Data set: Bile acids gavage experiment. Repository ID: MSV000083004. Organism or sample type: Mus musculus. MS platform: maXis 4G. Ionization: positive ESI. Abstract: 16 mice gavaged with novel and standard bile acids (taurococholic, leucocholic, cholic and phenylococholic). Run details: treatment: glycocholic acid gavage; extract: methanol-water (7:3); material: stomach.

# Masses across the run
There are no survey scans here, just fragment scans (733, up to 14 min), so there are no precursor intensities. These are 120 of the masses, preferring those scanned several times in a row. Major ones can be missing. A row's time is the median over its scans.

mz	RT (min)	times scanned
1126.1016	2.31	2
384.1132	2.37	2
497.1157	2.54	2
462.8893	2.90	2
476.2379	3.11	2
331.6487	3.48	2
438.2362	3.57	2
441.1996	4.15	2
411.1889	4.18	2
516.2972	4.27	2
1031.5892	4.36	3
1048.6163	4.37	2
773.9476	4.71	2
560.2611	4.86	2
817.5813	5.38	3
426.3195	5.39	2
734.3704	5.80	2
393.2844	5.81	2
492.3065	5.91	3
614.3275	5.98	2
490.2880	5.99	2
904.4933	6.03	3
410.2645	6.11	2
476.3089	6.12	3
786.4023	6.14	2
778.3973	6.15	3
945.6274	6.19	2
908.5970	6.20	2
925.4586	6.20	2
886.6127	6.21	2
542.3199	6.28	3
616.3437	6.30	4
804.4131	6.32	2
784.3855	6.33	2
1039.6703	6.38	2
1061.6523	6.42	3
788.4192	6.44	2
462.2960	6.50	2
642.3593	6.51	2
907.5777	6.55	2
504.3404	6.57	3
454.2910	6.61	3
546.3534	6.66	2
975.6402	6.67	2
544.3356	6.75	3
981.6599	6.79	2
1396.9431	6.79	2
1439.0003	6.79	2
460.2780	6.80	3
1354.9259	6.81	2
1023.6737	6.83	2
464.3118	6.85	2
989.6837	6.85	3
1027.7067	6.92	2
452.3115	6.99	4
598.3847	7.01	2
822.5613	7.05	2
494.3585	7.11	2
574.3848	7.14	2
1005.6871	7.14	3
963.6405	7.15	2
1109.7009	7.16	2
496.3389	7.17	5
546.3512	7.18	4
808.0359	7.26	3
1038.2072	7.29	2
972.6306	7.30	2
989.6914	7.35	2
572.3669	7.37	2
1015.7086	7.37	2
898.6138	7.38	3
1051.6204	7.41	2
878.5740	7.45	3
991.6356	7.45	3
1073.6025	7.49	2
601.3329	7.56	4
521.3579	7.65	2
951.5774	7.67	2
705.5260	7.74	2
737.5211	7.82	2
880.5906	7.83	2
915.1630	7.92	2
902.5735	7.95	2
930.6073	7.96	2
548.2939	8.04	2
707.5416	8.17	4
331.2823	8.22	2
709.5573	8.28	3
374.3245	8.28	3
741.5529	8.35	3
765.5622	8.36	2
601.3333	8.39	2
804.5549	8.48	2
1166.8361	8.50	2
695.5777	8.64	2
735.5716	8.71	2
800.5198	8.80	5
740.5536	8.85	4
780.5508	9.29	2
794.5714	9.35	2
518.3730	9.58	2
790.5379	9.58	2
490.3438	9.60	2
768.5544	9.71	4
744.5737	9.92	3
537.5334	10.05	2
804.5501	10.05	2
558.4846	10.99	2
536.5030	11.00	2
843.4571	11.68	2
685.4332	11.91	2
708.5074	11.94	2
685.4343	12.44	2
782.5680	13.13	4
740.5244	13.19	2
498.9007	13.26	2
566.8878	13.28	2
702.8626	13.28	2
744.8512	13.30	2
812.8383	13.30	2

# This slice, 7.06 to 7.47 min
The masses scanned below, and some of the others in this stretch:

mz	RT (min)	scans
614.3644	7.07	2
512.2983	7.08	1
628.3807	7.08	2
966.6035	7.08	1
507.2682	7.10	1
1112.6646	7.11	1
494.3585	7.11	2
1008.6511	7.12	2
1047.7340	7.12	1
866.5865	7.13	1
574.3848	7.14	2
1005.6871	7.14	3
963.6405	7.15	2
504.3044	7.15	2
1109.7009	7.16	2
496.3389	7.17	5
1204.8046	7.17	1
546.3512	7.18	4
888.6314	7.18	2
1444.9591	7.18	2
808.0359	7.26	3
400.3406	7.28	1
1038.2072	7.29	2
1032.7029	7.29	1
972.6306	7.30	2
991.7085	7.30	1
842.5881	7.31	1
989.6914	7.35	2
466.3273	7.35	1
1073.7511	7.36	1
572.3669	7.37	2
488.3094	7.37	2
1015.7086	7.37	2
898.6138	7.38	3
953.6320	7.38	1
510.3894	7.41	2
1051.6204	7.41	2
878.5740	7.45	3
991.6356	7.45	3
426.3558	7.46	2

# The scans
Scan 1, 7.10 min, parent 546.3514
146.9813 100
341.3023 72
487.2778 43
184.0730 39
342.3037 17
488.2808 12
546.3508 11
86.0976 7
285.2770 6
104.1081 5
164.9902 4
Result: Likely the lipid LPC 18:0 (C26H54NO7P, [M+Na]+). Estimated probability 0.78.
Annotated peaks:
- 546.3508 C26H54NNaO7P+ (precursor)
- 487.2778 C23H45NaO7P+ (C3H9N lost)
- 146.9813 C2H5NaO4P+

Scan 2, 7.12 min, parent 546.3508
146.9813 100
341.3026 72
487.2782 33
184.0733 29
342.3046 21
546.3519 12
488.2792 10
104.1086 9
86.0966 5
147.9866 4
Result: Likely the lipid LPC 18:0 (C26H54NO7P, [M+Na]+). Estimated probability 0.75.
Annotated peaks:
- 546.3519 C26H54NNaO7P+ (precursor)
- 487.2782 C23H45NaO7P+ (C3H9N lost)
- 146.9813 C2H5NaO4P+
- 86.0966 C5H12N+

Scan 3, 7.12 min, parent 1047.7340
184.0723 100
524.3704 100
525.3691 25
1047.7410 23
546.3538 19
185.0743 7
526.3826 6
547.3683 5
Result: Elutes with scan 1, and together they fit one molecule, C26H54NO7P, as [M+Na]+ there and [2M+H]+ here. The ion is then C52H109N2O14P2+.

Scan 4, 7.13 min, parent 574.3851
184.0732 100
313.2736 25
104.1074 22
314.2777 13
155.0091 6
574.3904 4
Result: lysophosphatidylcholine; LPC 22:3; C30H56NO7P; [M+H]+. Double-bond position and branching are not determined.
Annotated peaks:
- 574.3904 C30H57NO7P+ (precursor)
- 313.2736 C19H37O3+
- 104.1074 C5H14NO+

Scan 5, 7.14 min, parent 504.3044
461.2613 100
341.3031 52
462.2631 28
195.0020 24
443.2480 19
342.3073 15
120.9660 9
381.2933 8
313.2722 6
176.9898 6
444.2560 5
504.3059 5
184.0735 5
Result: The ion is C23H48NNaO7P+. A better scan would help confirm this.

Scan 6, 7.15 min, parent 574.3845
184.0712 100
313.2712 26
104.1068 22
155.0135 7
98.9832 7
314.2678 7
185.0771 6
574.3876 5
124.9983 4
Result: Tentative composition C30H57NO7P+. A better scan would help confirm this.

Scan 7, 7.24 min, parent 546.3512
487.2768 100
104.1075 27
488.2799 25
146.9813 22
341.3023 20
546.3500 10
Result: Tentative composition C28H53NO7P+. A better scan would help confirm this.

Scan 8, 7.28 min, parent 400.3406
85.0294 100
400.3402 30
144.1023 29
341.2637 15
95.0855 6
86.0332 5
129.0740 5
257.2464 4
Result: The ion is C23H46NO4+. Estimated probability 1.00.
Annotated peaks:
- 400.3402 C23H46NO4+ (precursor)
- 257.2464 C16H33O2+
- 144.1023 C7H14NO2+
- 95.0855 C7H11+
- 85.0294 C4H5O2+

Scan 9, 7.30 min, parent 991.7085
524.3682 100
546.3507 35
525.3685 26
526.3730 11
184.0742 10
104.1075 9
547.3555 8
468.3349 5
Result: Tentative composition C56H100N2O10P+. Another ion of the same compound would help confirm this. Much of the strong signal is not assigned to this ion.

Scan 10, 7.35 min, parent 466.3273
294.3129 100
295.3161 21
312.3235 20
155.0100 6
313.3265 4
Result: The ion is C23H49NO6P+. A better scan would help confirm this.

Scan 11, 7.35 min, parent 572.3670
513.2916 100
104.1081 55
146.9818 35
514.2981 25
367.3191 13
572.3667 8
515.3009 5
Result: The ion is C28H56NNaO7P+. A better scan would help confirm this.

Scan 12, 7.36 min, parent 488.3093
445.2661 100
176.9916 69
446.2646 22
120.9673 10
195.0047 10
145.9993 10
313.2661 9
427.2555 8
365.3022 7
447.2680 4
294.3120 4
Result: The ion is C23H48NNaO6P+.

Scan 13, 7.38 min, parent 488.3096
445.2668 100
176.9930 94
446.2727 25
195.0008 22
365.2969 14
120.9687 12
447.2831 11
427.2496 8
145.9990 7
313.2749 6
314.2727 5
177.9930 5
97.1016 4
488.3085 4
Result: Likely the lipid LPE O-18:1 (C23H48NO6P, [M+Na]+). Estimated probability 0.71.
Annotated peaks:
- 488.3085 C23H48NNaO6P+ (precursor)
- 447.2831 C21H45NaO6P+ (C2H3N lost)
- 445.2668 C21H43NaO6P+ (C2H5N lost)
- 313.2749 C19H37O3+
- 176.9930 C3H7NaO5P+
- 120.9687 C2H2O4P+
- 97.1016 C7H13+

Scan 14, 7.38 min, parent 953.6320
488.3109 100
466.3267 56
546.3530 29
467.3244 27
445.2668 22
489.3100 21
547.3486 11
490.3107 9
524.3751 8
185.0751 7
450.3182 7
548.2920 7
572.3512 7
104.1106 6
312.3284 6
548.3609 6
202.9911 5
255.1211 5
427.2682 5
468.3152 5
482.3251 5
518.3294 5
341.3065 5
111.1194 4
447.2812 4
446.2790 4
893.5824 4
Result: Appears at about the same time as scan 13, and together they fit one molecule, C23H48NO6P, as [M+Na]+ there and [2M+Na]+ here. Tentatively the lipid LPE O-18:1 (C23H48NO6P, [2M+Na]+). Another ion of the same compound would help confirm this. Estimated probability 0.56.
Annotated peaks:
- 255.1211 C11H20NaO5+

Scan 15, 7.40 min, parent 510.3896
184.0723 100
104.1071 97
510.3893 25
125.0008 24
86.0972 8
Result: The ion is C26H57NO6P+. Estimated probability 1.00.
Annotated peaks:
- 510.3893 C26H57NO6P+ (precursor)
- 125.0008 C2H6O4P+
- 104.1071 C5H14NO+
- 86.0972 C5H12N+

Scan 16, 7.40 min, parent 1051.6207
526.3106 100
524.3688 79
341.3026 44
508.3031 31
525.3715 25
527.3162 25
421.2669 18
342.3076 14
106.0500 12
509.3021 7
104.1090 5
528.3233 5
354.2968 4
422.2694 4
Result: Tentative composition C48H97N2O18P2+. Much of the strong signal is not assigned to this ion.

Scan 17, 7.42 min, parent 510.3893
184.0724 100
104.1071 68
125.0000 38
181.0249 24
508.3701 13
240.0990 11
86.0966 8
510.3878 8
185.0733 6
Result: [M+H]+ of C26H56NO6P. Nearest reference: LPC O-18:0; the fit is partial. The spectrum gives chain length, not branching or attachment site.
Annotated peaks:
- 510.3878 C26H57NO6P+ (precursor)
- 240.0990 C8H19NO5P+
- 125.0000 C2H6O4P+
- 104.1071 C5H14NO+

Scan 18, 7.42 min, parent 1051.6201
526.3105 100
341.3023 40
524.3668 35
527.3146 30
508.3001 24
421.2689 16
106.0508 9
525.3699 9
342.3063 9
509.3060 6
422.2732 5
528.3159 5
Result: Tentative composition C48H97N2O18P2+. A better scan would help confirm this. Much of the strong signal is not assigned to this ion.

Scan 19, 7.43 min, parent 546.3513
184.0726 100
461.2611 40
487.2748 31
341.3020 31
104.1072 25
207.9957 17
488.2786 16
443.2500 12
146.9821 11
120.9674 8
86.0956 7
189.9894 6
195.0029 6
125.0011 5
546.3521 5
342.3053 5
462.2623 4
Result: The ion is C26H54NNaO7P+.

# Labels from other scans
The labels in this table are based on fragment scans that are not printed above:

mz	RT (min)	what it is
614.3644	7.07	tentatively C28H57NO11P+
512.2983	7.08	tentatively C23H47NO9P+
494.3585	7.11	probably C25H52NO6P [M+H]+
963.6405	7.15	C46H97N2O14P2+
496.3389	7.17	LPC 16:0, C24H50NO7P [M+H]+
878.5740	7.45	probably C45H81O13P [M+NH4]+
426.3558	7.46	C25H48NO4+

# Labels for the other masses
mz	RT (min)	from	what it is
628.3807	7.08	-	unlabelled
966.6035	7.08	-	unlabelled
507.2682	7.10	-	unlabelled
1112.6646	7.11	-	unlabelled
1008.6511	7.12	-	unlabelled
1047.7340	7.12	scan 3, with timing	probably [2M+H]+ of the molecule that gives 546.3512 (likely LPC 18:0)
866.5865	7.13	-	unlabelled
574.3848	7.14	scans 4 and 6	LPC 22:3, C30H56NO7P [M+H]+
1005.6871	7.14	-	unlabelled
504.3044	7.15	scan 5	probably C23H48NNaO7P+
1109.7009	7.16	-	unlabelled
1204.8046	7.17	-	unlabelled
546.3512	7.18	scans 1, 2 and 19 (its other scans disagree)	likely LPC 18:0, C26H54NO7P [M+Na]+
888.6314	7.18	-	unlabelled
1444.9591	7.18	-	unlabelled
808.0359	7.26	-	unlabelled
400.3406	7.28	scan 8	C23H46NO4+
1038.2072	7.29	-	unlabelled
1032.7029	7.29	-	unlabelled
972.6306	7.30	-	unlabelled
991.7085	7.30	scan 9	tentatively C56H100N2O10P+ (the spectrum may be mixed)
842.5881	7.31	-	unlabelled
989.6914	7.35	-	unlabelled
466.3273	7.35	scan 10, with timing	probably [M+H]+ of the molecule that gives 488.3094 (likely LPE O-18:1)
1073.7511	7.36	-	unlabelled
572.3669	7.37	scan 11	probably C28H56NNaO7P+
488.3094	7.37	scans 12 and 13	likely LPE O-18:1, C23H48NO6P [M+Na]+
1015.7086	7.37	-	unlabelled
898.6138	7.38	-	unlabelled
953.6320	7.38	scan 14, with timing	probably [2M+Na]+ of the molecule that gives 488.3094 (likely LPE O-18:1)
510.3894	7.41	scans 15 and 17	tentatively LPC O-18:0 or an isomer, C26H56NO6P [M+H]+
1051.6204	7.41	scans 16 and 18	tentatively C48H97N2O18P2+ (the spectrum may be mixed)
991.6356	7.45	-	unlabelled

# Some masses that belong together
- At 7.18 min, 2 masses probably come from one molecule, likely LPC 18:0 (C26H54NO7P): 546.3512 [M+Na]+ and 1047.7340 [2M+H]+.
- At 7.37 min, 3 masses probably come from one molecule, likely LPE O-18:1 (C23H48NO6P): 488.3094 [M+Na]+, 466.3273 [M+H]+ and 953.6320 [2M+Na]+.